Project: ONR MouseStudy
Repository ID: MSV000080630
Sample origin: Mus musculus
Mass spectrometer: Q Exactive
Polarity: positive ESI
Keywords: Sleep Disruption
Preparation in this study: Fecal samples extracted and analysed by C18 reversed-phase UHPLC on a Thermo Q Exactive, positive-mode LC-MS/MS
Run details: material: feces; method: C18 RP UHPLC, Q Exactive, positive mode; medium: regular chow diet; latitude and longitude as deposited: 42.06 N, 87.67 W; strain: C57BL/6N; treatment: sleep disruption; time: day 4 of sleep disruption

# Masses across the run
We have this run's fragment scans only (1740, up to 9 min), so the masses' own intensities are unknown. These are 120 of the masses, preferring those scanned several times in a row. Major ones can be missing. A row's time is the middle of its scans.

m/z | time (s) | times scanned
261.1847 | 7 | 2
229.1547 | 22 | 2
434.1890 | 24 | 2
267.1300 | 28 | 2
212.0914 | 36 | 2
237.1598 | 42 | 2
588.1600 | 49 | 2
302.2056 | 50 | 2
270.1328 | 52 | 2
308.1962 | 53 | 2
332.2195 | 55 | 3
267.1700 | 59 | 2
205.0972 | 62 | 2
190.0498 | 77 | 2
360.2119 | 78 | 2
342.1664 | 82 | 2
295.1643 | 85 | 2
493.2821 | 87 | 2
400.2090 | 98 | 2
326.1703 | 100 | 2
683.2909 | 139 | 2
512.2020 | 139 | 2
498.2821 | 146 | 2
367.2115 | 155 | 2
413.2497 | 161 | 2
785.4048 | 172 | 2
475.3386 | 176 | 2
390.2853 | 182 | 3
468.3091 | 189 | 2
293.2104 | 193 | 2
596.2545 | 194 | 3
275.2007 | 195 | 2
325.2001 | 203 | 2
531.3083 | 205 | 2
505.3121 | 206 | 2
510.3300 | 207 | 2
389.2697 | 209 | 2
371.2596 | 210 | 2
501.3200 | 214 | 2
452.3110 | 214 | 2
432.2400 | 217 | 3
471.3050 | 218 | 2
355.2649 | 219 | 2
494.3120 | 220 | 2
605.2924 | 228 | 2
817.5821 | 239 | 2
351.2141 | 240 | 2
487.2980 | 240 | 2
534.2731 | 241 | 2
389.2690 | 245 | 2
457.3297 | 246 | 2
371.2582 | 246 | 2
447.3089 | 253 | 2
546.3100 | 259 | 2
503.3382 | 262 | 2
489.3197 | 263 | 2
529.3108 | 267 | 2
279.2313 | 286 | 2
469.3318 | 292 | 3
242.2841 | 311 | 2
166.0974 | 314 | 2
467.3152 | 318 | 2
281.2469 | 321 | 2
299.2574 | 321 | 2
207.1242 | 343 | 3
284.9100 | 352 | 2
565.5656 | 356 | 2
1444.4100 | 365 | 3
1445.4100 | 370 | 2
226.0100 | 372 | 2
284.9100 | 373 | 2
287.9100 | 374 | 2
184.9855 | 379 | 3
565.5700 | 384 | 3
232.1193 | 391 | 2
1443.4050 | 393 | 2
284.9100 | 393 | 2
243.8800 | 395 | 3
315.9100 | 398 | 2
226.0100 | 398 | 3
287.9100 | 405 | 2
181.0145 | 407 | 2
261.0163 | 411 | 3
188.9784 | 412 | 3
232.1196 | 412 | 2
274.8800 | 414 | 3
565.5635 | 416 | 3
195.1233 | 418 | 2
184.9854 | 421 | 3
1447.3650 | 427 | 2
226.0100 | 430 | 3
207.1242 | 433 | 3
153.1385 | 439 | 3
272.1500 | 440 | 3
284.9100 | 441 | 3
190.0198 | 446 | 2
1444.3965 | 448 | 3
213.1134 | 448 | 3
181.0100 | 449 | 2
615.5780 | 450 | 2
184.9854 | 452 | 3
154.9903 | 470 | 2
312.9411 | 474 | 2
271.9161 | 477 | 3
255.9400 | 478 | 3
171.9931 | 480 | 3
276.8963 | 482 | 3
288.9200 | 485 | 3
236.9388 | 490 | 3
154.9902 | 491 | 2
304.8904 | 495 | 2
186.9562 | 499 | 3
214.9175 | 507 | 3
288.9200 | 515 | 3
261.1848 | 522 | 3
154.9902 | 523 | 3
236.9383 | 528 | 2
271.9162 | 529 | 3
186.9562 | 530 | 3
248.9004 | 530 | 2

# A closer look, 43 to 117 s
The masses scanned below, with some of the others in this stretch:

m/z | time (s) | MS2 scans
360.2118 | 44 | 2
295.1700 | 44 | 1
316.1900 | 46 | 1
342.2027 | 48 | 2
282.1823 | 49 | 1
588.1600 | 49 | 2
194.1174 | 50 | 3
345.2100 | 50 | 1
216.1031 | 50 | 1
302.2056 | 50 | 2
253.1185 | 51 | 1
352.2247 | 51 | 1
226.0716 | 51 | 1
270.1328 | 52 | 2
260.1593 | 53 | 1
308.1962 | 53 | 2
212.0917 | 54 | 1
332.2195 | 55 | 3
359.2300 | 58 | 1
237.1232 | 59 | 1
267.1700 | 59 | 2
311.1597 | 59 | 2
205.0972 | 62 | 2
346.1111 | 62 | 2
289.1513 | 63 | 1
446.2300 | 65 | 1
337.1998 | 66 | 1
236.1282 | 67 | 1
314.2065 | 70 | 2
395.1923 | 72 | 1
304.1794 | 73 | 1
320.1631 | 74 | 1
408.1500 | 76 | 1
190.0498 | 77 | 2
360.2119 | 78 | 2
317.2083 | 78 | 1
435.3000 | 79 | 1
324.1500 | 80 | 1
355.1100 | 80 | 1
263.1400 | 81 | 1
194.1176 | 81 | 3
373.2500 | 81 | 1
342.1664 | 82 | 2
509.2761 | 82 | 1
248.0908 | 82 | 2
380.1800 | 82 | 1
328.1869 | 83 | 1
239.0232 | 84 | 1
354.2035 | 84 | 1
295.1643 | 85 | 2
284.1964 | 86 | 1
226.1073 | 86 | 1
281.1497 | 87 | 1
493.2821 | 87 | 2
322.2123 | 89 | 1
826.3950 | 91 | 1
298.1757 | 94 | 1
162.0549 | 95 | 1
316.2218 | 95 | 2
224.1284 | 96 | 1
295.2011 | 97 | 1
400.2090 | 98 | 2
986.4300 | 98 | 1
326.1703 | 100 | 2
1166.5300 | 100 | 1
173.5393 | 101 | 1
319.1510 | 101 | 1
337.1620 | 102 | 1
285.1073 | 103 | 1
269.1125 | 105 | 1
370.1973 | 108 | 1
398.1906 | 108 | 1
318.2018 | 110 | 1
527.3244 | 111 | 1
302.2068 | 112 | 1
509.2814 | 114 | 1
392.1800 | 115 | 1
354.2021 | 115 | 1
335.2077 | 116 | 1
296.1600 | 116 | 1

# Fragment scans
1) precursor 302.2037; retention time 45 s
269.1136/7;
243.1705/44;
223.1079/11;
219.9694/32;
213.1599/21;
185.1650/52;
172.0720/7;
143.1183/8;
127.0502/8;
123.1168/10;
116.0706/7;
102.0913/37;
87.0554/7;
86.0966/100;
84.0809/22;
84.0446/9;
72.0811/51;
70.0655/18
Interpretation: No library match. No formula scored well. Small ions: 87.0554 C3H7N2O+, 86.0966 C5H12N+, 84.0809 C5H10N+, 84.0446 C4H6NO+, 72.0811 C4H10N+, 70.0655 C4H8N+. Commonly read as 86.0966 (leucine or isoleucine immonium), 84.0809 (lysine or pipecolate immonium), 70.0655 (proline immonium), though other structures fit.

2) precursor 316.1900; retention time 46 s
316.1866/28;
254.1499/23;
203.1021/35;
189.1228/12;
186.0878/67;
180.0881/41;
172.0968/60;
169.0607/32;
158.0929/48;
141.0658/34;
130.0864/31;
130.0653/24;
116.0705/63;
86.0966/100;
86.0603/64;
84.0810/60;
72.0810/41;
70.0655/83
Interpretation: Best ion formula, uncertain: C19H26NO3+. This spectrum alone may not be enough to confirm it.
Ranked candidates for C19H25NO3 [M+H]+: O=C(C=CC=CCCCCc1ccc(O)c(O)c1)N1CCCC1 (in silico) 10%; other 90%
Fragment ions: 70.0655 = C4H8N+; 72.0810 = C4H10N+; 84.0810 = C5H10N+; 86.0603 = C4H8NO+; 86.0966 = C5H12N+; 116.0705 = C5H10NO2+; 130.0653 = C9H8N+; 130.0864 = C6H12NO2+; 172.0968 = C8H14NO3+

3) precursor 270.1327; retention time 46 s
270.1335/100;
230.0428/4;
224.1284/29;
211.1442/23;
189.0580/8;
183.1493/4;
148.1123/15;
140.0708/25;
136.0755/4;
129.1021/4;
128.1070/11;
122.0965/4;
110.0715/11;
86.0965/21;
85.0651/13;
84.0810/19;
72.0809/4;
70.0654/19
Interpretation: Best ion formula, uncertain: C13H20NO5+. This scan alone may not settle the call.
Fragment ions: 70.0654 = C4H8N+; 72.0809 = C4H10N+; 84.0810 = C5H10N+; 85.0651 = C5H9O+; 86.0965 = C5H12N+; 122.0965 = C8H12N+; 128.1070 = C7H14NO+; 136.0755 = C8H10NO+; 140.0708 = C7H10NO2+; 148.1123 = C10H14N+; 224.1284 = C12H18NO3+ (loss of CH2O2); 270.1335 = C13H20NO5+ precursor

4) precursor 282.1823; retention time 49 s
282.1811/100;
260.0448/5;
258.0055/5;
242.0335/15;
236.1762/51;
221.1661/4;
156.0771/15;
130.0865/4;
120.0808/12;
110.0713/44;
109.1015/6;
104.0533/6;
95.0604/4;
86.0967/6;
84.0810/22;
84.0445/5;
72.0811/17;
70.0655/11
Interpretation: Tentatively 3-(1H-imidazol-5-yl)-2-(octanoylamino)propanoic acid, CCCCCCCC(=O)NC(Cc1cnc[nH]1)C(=O)O or a related isomer (C14H23N3O3, [M+H]+). Class: Carboxylic acids and derivatives.
Fragment ions: 70.0655 = C4H8N+; 72.0811 = C4H10N+; 84.0445 = C4H6NO+; 84.0810 = C5H10N+; 86.0967 = C5H12N+; 95.0604 = C5H7N2+; 109.1015 = C8H13+; 110.0713 = C5H8N3+; 120.0808 = C8H10N+; 130.0865 = C6H12NO2+; 156.0771 = C6H10N3O2+; 221.1661 = C13H21N2O+ (loss of CH3NO2); 236.1762 = C13H22N3O+ (loss of CH2O2); 282.1811 = C14H24N3O3+ precursor

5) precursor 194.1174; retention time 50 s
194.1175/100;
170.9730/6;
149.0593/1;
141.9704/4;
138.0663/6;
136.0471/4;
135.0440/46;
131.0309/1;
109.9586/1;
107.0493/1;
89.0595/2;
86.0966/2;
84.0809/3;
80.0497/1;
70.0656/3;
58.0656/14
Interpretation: Likely formula C11H15NO2 ([M+H]+, ion C11H16NO2+).
Fragment ions: 58.0656 = C3H8N+; 70.0656 = C4H8N+; 84.0809 = C5H10N+; 86.0966 = C5H12N+; 135.0440 = C8H7O2+ (loss of C3H9N); 194.1175 = C11H16NO2+ precursor

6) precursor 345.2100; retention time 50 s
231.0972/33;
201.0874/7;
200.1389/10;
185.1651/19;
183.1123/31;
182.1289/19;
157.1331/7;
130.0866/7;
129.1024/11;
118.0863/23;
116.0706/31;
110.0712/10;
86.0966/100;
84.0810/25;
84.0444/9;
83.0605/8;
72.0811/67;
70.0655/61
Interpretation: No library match. No formula scored well. Small ions: 130.0866 C6H12NO2+, 129.1024 C6H13N2O+, 118.0863 C5H12NO2+, 116.0706 C5H10NO2+, 110.0712 C5H8N3+, 86.0966 C5H12N+, 84.0810 C5H10N+, 84.0444 C4H6NO+, 83.0605 C4H7N2+, 72.0811 C4H10N+, 70.0655 C4H8N+. Commonly read as 86.0966 (leucine or isoleucine immonium), 84.0810 (lysine or pipecolate immonium), 70.0655 (proline immonium), though other structures fit.

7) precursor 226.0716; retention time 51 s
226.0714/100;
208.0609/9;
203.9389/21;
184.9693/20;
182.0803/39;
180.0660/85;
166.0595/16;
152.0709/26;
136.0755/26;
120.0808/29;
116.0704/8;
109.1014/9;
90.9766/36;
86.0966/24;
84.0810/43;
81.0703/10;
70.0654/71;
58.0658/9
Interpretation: Likely formula C10H11NO5 ([M+H]+, ion C10H12NO5+).
Fragment ions: 58.0658 = C3H8N+; 70.0654 = C4H8N+; 81.0703 = C6H9+; 120.0808 = C8H10N+; 136.0755 = C8H10NO+ (loss of C2H2O4); 152.0709 = C8H10NO2+ (loss of C2H2O3); 180.0660 = C9H10NO3+ (loss of CH2O2); 182.0803 = C9H12NO3+ (loss of CO2); 208.0609 = C10H10NO4+ (loss of H2O); 226.0714 = C10H12NO5+ precursor

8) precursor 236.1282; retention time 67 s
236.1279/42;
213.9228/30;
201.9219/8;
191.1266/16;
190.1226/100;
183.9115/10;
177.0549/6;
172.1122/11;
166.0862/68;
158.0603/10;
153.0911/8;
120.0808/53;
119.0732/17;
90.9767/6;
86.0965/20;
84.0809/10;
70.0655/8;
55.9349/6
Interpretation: Likely formula C13H17NO3 ([M+H]+, ion C13H18NO3+). Class: Carboxylic acids and derivatives.
Ranked candidates for C13H17NO3 [M+H]+: 2-(2-methylpropanoylamino)-3-phenylpropanoic acid, CC(C)C(=O)NC(Cc1ccccc1)C(=O)O 8%; CC(=O)C(C)NC(Cc1ccccc1)C(=O)O (in silico) 6%; Phe-C4:0, CCCC(=O)NC(Cc1ccccc1)C(=O)O 5%; other 81%
Fragment ions: 70.0655 = C4H8N+; 84.0809 = C5H10N+; 86.0965 = C5H12N+; 119.0732 = C8H9N+•; 120.0808 = C8H10N+; 153.0911 = C9H13O2+ (loss of C4H5NO); 158.0603 = C10H8NO+; 166.0862 = C9H12NO2+ (loss of C4H6O); 172.1122 = C12H14N+ (loss of CH2O2 + H2O); 177.0549 = C10H9O3+ (loss of C3H9N); 190.1226 = C12H16NO+ (loss of CH2O2); 236.1279 = C13H18NO3+ precursor

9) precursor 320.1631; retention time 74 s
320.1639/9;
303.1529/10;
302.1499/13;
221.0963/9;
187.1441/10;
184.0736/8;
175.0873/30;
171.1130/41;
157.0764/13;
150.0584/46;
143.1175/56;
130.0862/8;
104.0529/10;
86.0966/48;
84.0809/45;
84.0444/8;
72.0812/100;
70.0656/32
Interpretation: Likely formula C13H25N3O4S ([M+H]+, ion C13H26N3O4S+).
Ranked candidates for C13H25N3O4S [M+H]+: Val-Ala-Met, CSCCC(NC(=O)C(C)NC(=O)C(N)C(C)C)C(=O)O 28%; other 72%
Fragment ions: 70.0656 = C4H8N+; 72.0812 = C4H10N+; 84.0444 = C4H6NO+; 84.0809 = C5H10N+; 86.0966 = C5H12N+; 104.0529 = C4H10NS+; 130.0862 = C6H12NO2+; 143.1175 = C7H15N2O+; 150.0584 = C5H12NO2S+; 157.0764 = C10H9N2+; 171.1130 = C8H15N2O2+; 175.0873 = C10H11N2O+; 187.1441 = C9H19N2O2+; 221.0963 = C8H17N2O3S+ (loss of C5H9NO); 320.1639 = C13H26N3O4S+ precursor

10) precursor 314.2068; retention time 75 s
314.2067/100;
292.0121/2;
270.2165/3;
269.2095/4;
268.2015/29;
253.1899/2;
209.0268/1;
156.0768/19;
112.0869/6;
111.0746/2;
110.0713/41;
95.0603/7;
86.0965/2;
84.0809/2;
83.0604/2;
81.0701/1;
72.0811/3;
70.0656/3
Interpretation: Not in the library, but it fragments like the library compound (CCCCCCCCC(=O)NC(Cc1c[nH]cn1)C(=O)O) offset by +18.0106 = +H2O. Ion formula C15H28N3O4+. Probably water added: a hydrated form, or a less dehydrated ion of the same compound; the site is not known. The formula is firmer than the structure.
Fragment ions: 70.0656 = C4H8N+; 72.0811 = C4H10N+; 81.0701 = C6H9+; 83.0604 = C4H7N2+; 84.0809 = C5H10N+; 86.0965 = C5H12N+; 95.0603 = C5H7N2+; 110.0713 = C5H8N3+; 112.0869 = C5H10N3+; 156.0768 = C6H10N3O2+; 253.1899 = C14H25N2O2+ (loss of CH3NO2); 268.2015 = C14H26N3O2+ (loss of CH2O2); 270.2165 = C14H28N3O2+ (loss of CO2); 314.2067 = C15H28N3O4+ precursor

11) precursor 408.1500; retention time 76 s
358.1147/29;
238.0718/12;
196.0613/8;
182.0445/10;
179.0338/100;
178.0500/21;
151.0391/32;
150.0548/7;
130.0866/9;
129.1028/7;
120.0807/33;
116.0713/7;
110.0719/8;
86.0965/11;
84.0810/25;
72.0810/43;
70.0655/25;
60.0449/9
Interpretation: The ion is C16H26NO11+.
Fragment ions: 60.0449 = C2H6NO+; 70.0655 = C4H8N+; 72.0810 = C4H10N+; 84.0810 = C5H10N+; 86.0965 = C5H12N+; 116.0713 = C5H10NO2+; 120.0807 = C8H10N+; 130.0866 = C6H12NO2+; 150.0548 = C8H8NO2+; 151.0391 = C8H7O3+; 178.0500 = C9H8NO3+; 179.0338 = C9H7O4+; 182.0445 = C8H8NO4+; 196.0613 = C9H10NO4+; 358.1147 = C15H20NO9+

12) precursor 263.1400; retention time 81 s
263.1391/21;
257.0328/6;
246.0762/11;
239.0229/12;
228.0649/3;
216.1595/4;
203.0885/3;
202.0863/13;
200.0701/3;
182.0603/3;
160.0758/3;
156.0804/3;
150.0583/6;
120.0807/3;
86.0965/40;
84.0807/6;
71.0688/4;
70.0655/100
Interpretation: Likely formula C14H18N2O3 ([M+H]+, ion C14H19N2O3+).
Ranked candidates for C14H18N2O3 [M+H]+: Prolylyphenylalanine, O=C(O)C(Cc1ccccc1)NC(=O)C1CCCN1 38%; other 62%
Fragment ions: 70.0655 = C4H8N+; 84.0807 = C5H10N+; 86.0965 = C5H12N+; 202.0863 = C12H12NO2+ (loss of C2H7NO); 263.1391 = C14H19N2O3+ precursor

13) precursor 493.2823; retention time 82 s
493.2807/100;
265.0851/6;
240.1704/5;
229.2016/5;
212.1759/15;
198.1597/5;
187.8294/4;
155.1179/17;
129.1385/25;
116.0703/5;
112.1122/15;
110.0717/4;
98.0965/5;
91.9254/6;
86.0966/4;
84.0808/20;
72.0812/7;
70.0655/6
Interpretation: Tentatively O=C1C2c3cc(ccc3OC2c2ccc(O)cc2)C2CC(O)=NCCCN1CCCCNCCCN2 or a related isomer (C28H36N4O4, [M+H]+).
Ranked candidates for C28H36N4O4 [M+H]+: O=C1C2c3cc(ccc3OC2c2ccc(O)cc2)C2CC(O)=NCCCN1CCCCNCCCN2 36%; O=C1CC2NCCCNCCCCN(CCCN1)C(=O)C1c3c(cccc32)OC1c1ccc(O)cc1 12%; O=C1CC2NCCCNCCCCN(CCCN1)C(=O)C=Cc1ccc(O)c(c1)Oc1ccc2cc1 9%; O=C1CC2NCCCCNCCCN(CCCN1)C(=O)C1c3cc2ccc3OC1c1ccc(O)cc1 6%; other 37%
Fragment ions: 70.0655 = C4H8N+; 72.0812 = C4H10N+; 84.0808 = C5H10N+; 86.0966 = C5H12N+; 98.0965 = C6H12N+; 110.0717 = C5H8N3+; 112.1122 = C7H14N+; 116.0703 = C5H10NO2+; 129.1385 = C7H17N2+; 155.1179 = C8H15N2O+; 198.1597 = C10H20N3O+; 212.1759 = C11H22N3O+; 229.2016 = C11H25N4O+; 240.1704 = C12H22N3O2+; 265.0851 = C17H13O3+; 493.2807 = C28H37N4O4+ precursor

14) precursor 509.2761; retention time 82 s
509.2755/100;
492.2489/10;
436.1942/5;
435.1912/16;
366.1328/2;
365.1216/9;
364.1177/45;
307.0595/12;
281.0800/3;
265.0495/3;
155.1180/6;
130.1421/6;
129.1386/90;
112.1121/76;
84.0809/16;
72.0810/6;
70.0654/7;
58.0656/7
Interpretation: Likely formula C28H36N4O5 ([M+H]+, ion C28H37N4O5+).
Fragment ions: 58.0656 = C3H8N+; 70.0654 = C4H8N+; 72.0810 = C4H10N+; 84.0809 = C5H10N+; 112.1121 = C7H14N+; 129.1386 = C7H17N2+; 155.1180 = C8H15N2O+; 307.0595 = C18H11O5+; 364.1177 = C21H18NO5+; 435.1912 = C25H27N2O5+ (loss of C3H10N2); 492.2489 = C28H34N3O5+ (loss of NH3); 509.2755 = C28H37N4O5+ precursor

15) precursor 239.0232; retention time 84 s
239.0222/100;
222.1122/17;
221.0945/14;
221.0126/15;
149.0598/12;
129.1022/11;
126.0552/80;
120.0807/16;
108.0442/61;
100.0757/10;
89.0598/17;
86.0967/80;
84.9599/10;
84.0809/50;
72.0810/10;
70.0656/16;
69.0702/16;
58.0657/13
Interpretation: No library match. No formula scored well. Neutral losses: H2O to 221.0126. Small ions: 89.0598 C4H9O2+, 69.0702 C5H9+. Commonly read as 89.0598 (polyethylene glycol unit), though other structures fit.

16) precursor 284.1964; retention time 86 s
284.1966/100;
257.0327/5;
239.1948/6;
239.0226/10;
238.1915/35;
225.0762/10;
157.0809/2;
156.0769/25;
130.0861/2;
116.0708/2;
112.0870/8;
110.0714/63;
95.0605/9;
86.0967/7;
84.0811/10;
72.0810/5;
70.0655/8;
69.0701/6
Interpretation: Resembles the [M+H]+ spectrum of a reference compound (CCCCCCCCC(=O)NC(Cc1c[nH]cn1)C(=O)O, m/z 296.1969); the precursor differs by -C. So [M+H]+ of C14H25N3O3. Treat the relationship as a lead only.
Fragment ions: 69.0701 = C5H9+; 70.0655 = C4H8N+; 72.0810 = C4H10N+; 84.0811 = C5H10N+; 86.0967 = C5H12N+; 95.0605 = C5H7N2+; 110.0714 = C5H8N3+; 112.0870 = C5H10N3+; 116.0708 = C5H10NO2+; 156.0769 = C6H10N3O2+; 238.1915 = C13H24N3O+ (loss of CH2O2); 284.1966 = C14H26N3O3+ precursor

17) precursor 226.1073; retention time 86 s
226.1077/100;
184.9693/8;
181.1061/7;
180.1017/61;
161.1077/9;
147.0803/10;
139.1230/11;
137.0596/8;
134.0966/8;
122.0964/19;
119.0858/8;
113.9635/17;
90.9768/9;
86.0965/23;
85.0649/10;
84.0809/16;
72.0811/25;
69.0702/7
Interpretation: Likely formula C11H15NO4 ([M+H]+, ion C11H16NO4+).
Fragment ions: 69.0702 = C5H9+; 72.0811 = C4H10N+; 84.0809 = C5H10N+; 85.0649 = C5H9O+; 86.0965 = C5H12N+; 119.0858 = C9H11+; 122.0964 = C8H12N+; 134.0966 = C9H12N+ (loss of C2H4O4); 137.0596 = C8H9O2+ (loss of C3H7NO2); 147.0803 = C10H11O+ (loss of CH5NO3); 180.1017 = C10H14NO2+ (loss of CH2O2); 226.1077 = C11H16NO4+ precursor

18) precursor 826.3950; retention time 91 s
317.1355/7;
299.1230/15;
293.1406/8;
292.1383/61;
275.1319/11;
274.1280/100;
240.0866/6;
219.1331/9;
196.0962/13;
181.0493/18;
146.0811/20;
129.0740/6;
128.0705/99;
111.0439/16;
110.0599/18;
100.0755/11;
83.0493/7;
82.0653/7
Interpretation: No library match. No formula scored well. Small ions: 146.0811 C6H12NO3+, 83.0493 C5H7O+, 82.0653 C5H8N+.

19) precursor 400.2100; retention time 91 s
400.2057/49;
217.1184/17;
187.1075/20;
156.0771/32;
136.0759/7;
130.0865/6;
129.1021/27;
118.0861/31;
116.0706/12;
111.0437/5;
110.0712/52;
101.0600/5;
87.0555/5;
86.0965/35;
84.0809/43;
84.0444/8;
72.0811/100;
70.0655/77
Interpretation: Best ion formula, uncertain: C18H30N3O7+. This scan alone may not settle the call.
Fragment ions: 70.0655 = C4H8N+; 72.0811 = C4H10N+; 84.0444 = C4H6NO+; 84.0809 = C5H10N+; 86.0965 = C5H12N+; 87.0555 = C3H7N2O+; 101.0600 = C5H9O2+; 110.0712 = C5H8N3+; 111.0437 = C6H7O2+; 116.0706 = C5H10NO2+; 118.0861 = C5H12NO2+; 129.1021 = C6H13N2O+; 130.0865 = C6H12NO2+; 136.0759 = C8H10NO+; 156.0771 = C6H10N3O2+; 187.1075 = C8H15N2O3+; 217.1184 = C9H17N2O4+; 400.2057 = C18H30N3O7+ precursor

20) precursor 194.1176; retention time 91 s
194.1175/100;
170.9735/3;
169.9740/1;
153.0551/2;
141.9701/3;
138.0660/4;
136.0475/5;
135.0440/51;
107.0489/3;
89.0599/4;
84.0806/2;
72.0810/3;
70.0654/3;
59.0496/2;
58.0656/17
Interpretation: Likely formula C11H16NO2 ([M]+, ion C11H16NO2+).
Ranked candidates for C11H16NO2 [M]+: (4-carboxyphenyl)methyl-trimethylazanium, C[N+](C)(C)Cc1ccc(C(=O)O)cc1 55%; (3-carboxyphenyl)methyl-trimethylazanium, C[N+](C)(C)Cc1cccc(C(=O)O)c1 6%; other 39%
Fragment ions: 58.0656 = C3H8N+; 59.0496 = C3H7O+; 70.0654 = C4H8N+; 72.0810 = C4H10N+; 107.0489 = C7H7O+ (loss of C4H9NO); 135.0440 = C8H7O2+ (loss of C3H9N); 194.1175 = C11H16NO2+ precursor

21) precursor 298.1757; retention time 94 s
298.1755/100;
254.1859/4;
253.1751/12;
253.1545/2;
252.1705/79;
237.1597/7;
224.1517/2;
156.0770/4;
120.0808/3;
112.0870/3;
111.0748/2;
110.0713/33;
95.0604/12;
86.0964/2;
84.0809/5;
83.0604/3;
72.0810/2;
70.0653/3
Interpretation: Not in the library, but it fragments like a known compound (CCCCCCCCC(=O)NC(Cc1c[nH]cn1)C(=O)O) offset by +1.9793 = +O -CH2. Formula C14H23N3O4, [M+H]+. The scaffold is a hypothesis.
Fragment ions: 70.0653 = C4H8N+; 72.0810 = C4H10N+; 83.0604 = C4H7N2+; 84.0809 = C5H10N+; 86.0964 = C5H12N+; 95.0604 = C5H7N2+; 110.0713 = C5H8N3+; 112.0870 = C5H10N3+; 120.0808 = C8H10N+; 156.0770 = C6H10N3O2+; 237.1597 = C13H21N2O2+ (loss of CH3NO2); 252.1705 = C13H22N3O2+ (loss of CH2O2); 253.1545 = C13H21N2O3+ (loss of CH3NO); 254.1859 = C13H24N3O2+ (loss of CO2); 298.1755 = C14H24N3O4+ precursor

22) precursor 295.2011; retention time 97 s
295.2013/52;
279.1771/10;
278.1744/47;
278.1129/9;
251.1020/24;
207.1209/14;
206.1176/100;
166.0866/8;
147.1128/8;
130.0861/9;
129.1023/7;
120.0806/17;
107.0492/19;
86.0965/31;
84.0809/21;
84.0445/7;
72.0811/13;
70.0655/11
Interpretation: Best ion formula, uncertain: C16H27N2O3+.
Fragment ions: 70.0655 = C4H8N+; 72.0811 = C4H10N+; 84.0445 = C4H6NO+; 84.0809 = C5H10N+; 86.0965 = C5H12N+; 107.0492 = C7H7O+; 120.0806 = C8H10N+; 129.1023 = C6H13N2O+; 130.0861 = C6H12NO2+; 147.1128 = C6H15N2O2+; 166.0866 = C9H12NO2+; 206.1176 = C12H16NO2+ (loss of C4H11NO); 278.1744 = C16H24NO3+ (loss of NH3); 295.2013 = C16H27N2O3+ precursor

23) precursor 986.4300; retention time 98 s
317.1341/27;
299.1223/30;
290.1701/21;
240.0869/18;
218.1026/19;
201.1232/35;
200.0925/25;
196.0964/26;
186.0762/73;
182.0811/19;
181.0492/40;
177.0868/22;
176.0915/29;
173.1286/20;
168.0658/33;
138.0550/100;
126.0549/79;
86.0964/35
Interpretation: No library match. No formula scored well. Small ions: 173.1286 C8H17N2O2+, 168.0658 C8H10NO3+, 138.0550 C7H8NO2+, 86.0964 C5H12N+. Commonly read as 86.0964 (leucine or isoleucine immonium), though other structures fit.

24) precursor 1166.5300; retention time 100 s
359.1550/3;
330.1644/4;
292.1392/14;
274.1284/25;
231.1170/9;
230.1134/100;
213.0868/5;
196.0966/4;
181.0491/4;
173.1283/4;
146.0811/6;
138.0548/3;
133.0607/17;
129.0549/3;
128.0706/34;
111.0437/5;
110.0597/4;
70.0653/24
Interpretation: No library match. No formula scored well. Small ions: 146.0811 C6H12NO3+, 70.0653 C4H8N+. Commonly read as 70.0653 (proline immonium), though other structures fit.

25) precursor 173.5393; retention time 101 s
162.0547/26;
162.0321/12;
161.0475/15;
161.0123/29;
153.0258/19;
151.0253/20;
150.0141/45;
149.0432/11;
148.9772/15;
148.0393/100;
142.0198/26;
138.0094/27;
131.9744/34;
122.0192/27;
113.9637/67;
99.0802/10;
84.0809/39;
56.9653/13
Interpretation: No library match. No formula scored well.

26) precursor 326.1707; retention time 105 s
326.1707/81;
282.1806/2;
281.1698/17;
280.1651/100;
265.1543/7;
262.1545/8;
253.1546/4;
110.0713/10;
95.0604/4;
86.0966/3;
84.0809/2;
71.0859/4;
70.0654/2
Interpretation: Likely formula C15H23N3O5 ([M+H]+, ion C15H24N3O5+). Class: Carboxylic acids and derivatives.
Ranked candidates for C15H23N3O5 [M+H]+: O=C(O)CCCCCCCC(=O)NC(Cc1cnc[nH]1)C(=O)O (in silico) 20%; other 80%
Fragment ions: 110.0713 = C5H8N3+; 262.1545 = C14H20N3O2+ (loss of CH2O2 + H2O); 265.1543 = C14H21N2O3+ (loss of CH3NO2); 280.1651 = C14H22N3O3+ (loss of CH2O2); 326.1707 = C15H24N3O5+ precursor

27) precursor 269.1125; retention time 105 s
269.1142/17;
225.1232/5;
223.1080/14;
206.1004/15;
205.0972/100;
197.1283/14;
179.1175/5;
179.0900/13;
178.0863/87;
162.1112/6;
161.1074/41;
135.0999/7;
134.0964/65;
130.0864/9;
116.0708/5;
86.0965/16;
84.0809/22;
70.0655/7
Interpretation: Likely formula C12H16N2O5 ([M+H]+, ion C12H17N2O5+). Class: Carboxylic acids and derivatives.
Ranked candidates for C12H16N2O5 [M+H]+: NC(CCCCn1c(C=O)ccc1C(=O)O)C(=O)O (in silico) 18%; other 82%
Fragment ions: 70.0655 = C4H8N+; 84.0809 = C5H10N+; 86.0965 = C5H12N+; 116.0708 = C5H10NO2+; 130.0864 = C6H12NO2+; 134.0964 = C9H12N+; 161.1074 = C10H13N2+; 178.0863 = C10H12NO2+ (loss of C2H5NO3); 179.1175 = C10H15N2O+ (loss of C2H2O4); 197.1283 = C10H17N2O2+ (loss of C2O3); 205.0972 = C11H13N2O2+ (loss of CH2O2 + H2O); 223.1080 = C11H15N2O3+ (loss of CH2O2); 225.1232 = C11H17N2O3+ (loss of CO2); 269.1142 = C12H17N2O5+ precursor

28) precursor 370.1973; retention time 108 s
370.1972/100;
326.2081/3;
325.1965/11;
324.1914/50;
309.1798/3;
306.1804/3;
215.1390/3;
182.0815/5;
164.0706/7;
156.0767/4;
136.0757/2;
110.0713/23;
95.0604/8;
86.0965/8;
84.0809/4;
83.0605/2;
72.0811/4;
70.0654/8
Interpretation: Likely formula C17H27N3O6 ([M+H]+, ion C17H28N3O6+). Class: Carboxylic acids and derivatives.
Ranked candidates for C17H27N3O6 [M+H]+: O=C(O)CCCCCCCCC(O)C(=O)NC(Cc1cnc[nH]1)C(=O)O (in silico) 9%; O=C(O)CCCCCCCC(O)CC(=O)NC(Cc1cnc[nH]1)C(=O)O (in silico) 5%; other 86%
Fragment ions: 70.0654 = C4H8N+; 72.0811 = C4H10N+; 84.0809 = C5H10N+; 86.0965 = C5H12N+; 95.0604 = C5H7N2+; 110.0713 = C5H8N3+; 136.0757 = C8H10NO+; 156.0767 = C6H10N3O2+; 164.0706 = C9H10NO2+; 182.0815 = C9H12NO3+; 215.1390 = C10H19N2O3+; 306.1804 = C16H24N3O3+ (loss of CH2O2 + H2O); 309.1798 = C16H25N2O4+ (loss of CH3NO2); 324.1914 = C16H26N3O4+ (loss of CH2O2); 326.2081 = C16H28N3O4+ (loss of CO2); 370.1972 = C17H28N3O6+ precursor

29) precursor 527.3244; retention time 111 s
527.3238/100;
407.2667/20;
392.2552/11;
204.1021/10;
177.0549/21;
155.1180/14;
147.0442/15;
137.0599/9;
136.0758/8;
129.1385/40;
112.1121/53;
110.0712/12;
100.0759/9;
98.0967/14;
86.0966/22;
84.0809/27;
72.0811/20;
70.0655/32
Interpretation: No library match. Formula candidates: C27H48N2O6P+, score 0.36. Small ions: 155.1180 C8H15N2O+, 136.0758 C8H10NO+, 129.1385 C7H17N2+, 112.1121 C7H14N+, 110.0712 C5H8N3+, 100.0759 C5H10NO+, 98.0967 C6H12N+, 86.0966 C5H12N+, 84.0809 C5H10N+, 72.0811 C4H10N+, 70.0655 C4H8N+. Commonly read as 136.0758 (tyrosine immonium), 110.0712 (histidine immonium), 86.0966 (leucine or isoleucine immonium), though other structures fit.

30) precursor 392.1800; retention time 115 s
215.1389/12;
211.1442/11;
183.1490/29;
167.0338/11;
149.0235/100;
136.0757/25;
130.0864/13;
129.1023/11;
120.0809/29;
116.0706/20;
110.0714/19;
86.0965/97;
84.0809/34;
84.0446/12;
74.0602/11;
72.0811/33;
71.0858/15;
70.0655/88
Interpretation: Tentatively Phe-Glu-Pro, NC(Cc1ccccc1)C(=O)NC(CCC(=O)O)C(=O)N1CCCC1C(=O)O or a related isomer (C19H25N3O6, [M+H]+). Class: Carboxylic acids and derivatives.
Ranked candidates for C19H25N3O6 [M+H]+: Phe-Glu-Pro, NC(Cc1ccccc1)C(=O)NC(CCC(=O)O)C(=O)N1CCCC1C(=O)O 23%; Glu-Phe-Pro, NC(CCC(=O)O)C(=O)NC(Cc1ccccc1)C(=O)N1CCCC1C(=O)O 3%; other 74%
Fragment ions: 70.0655 = C4H8N+; 71.0858 = C5H11+; 72.0811 = C4H10N+; 74.0602 = C3H8NO+; 84.0446 = C4H6NO+; 84.0809 = C5H10N+; 86.0965 = C5H12N+; 110.0714 = C5H8N3+; 116.0706 = C5H10NO2+; 120.0809 = C8H10N+; 129.1023 = C6H13N2O+; 130.0864 = C6H12NO2+; 136.0757 = C8H10NO+; 149.0235 = C8H5O3+; 167.0338 = C8H7O4+; 183.1490 = C10H19N2O+; 211.1442 = C11H19N2O2+; 215.1389 = C10H19N2O3+

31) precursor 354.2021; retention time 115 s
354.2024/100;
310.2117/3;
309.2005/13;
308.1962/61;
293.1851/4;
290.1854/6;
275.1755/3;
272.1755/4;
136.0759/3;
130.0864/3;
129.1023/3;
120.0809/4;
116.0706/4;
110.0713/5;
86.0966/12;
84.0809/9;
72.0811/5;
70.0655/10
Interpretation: Best ion formula, uncertain: C17H28N3O5+. This ion alone may not settle the call.
Fragment ions: 70.0655 = C4H8N+; 72.0811 = C4H10N+; 84.0809 = C5H10N+; 86.0966 = C5H12N+; 110.0713 = C5H8N3+; 116.0706 = C5H10NO2+; 120.0809 = C8H10N+; 129.1023 = C6H13N2O+; 130.0864 = C6H12NO2+; 136.0759 = C8H10NO+; 272.1755 = C16H22N3O+; 275.1755 = C16H23N2O2+ (loss of CH5NO3); 290.1854 = C16H24N3O2+ (loss of CH2O2 + H2O); 293.1851 = C16H25N2O3+ (loss of CH3NO2); 308.1962 = C16H26N3O3+ (loss of CH2O2); 310.2117 = C16H28N3O3+ (loss of CO2); 354.2024 = C17H28N3O5+ precursor

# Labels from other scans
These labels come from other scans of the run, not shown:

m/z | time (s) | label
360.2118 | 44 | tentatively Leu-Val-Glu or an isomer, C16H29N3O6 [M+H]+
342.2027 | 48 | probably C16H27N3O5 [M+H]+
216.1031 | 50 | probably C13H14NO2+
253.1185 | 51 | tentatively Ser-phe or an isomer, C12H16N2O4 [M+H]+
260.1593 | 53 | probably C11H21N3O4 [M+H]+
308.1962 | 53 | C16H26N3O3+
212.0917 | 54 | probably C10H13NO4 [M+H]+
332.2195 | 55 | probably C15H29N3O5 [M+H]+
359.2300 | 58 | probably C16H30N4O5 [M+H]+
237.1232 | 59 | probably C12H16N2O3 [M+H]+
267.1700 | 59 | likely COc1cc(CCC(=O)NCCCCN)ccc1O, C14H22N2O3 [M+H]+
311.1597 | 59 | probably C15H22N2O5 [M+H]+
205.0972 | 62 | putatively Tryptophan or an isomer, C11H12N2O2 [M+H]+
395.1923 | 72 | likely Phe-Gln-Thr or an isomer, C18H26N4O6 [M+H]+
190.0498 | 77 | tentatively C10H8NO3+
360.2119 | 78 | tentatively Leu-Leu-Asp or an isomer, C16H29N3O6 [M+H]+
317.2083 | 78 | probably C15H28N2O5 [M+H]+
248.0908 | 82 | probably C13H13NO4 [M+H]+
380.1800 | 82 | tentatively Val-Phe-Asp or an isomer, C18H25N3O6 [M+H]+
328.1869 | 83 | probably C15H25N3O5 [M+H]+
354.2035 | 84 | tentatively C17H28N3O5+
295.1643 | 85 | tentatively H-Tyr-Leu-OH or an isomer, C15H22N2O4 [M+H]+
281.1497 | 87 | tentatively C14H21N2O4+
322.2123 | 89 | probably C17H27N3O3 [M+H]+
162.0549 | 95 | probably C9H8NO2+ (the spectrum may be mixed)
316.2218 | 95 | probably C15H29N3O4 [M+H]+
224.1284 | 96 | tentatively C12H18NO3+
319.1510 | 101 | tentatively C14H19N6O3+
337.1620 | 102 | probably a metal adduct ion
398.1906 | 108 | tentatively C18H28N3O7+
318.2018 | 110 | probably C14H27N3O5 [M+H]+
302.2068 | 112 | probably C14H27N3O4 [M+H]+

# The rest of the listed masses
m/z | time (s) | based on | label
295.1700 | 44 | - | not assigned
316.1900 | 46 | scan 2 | tentatively C19H26NO3+
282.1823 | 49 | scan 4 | tentatively 3-(1H-imidazol-5-yl)-2-(octanoylamino)propanoic acid or an isomer, C14H23N3O3 [M+H]+
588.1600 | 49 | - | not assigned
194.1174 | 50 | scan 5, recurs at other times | probably C11H15NO2 [M+H]+ (perhaps background, or a peak's tail)
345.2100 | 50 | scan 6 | not assigned
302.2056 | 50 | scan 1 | not assigned
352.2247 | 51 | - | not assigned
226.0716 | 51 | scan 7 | probably C10H11NO5 [M+H]+
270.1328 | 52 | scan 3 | tentatively C13H20NO5+
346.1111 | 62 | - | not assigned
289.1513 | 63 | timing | probably [M+Na]+ of the molecule that gives 267.1700 (likely COc1cc(CCC(=O)NCCCCN)ccc1O)
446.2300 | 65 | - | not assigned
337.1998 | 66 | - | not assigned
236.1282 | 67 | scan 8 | probably C13H17NO3 [M+H]+
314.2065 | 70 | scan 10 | C15H28N3O4+
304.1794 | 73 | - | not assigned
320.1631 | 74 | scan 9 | probably C13H25N3O4S [M+H]+
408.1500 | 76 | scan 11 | C16H26NO11+
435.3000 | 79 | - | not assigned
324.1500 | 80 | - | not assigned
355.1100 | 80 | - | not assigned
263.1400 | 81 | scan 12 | probably C14H18N2O3 [M+H]+
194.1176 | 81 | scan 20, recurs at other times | probably C11H16NO2 [M]+ (perhaps background, or a peak's tail)
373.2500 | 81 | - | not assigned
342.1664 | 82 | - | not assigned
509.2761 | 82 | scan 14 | probably C28H36N4O5 [M+H]+
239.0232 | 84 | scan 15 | not assigned
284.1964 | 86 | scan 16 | probably C14H25N3O3 [M+H]+
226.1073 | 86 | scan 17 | probably C11H15NO4 [M+H]+
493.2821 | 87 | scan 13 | tentatively O=C1C2c3cc(ccc3OC2c2ccc(O)cc2)C2CC(O)=NCCCN1CCCCNCCCN2 or an isomer, C28H36N4O4 [M+H]+
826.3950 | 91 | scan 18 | not assigned
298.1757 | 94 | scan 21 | probably C14H23N3O4 [M+H]+
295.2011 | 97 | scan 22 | tentatively C16H27N2O3+
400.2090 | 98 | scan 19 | tentatively C18H30N3O7+
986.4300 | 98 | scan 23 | not assigned
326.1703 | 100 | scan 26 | probably C15H23N3O5 [M+H]+
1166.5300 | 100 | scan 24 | not assigned
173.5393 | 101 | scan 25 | not assigned
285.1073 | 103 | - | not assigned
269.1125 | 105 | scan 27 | probably C12H16N2O5 [M+H]+
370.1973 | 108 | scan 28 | probably C17H27N3O6 [M+H]+
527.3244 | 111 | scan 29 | not assigned
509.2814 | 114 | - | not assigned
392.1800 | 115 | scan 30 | tentatively Phe-Glu-Pro or an isomer, C19H25N3O6 [M+H]+
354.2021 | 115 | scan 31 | tentatively C17H28N3O5+
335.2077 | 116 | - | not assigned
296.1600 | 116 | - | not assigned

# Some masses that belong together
- At 59 s, 2 masses probably come from one molecule, likely COc1cc(CCC(=O)NCCCCN)ccc1O (C14H22N2O3): 267.1700 [M+H]+ and 289.1513 [M+Na]+.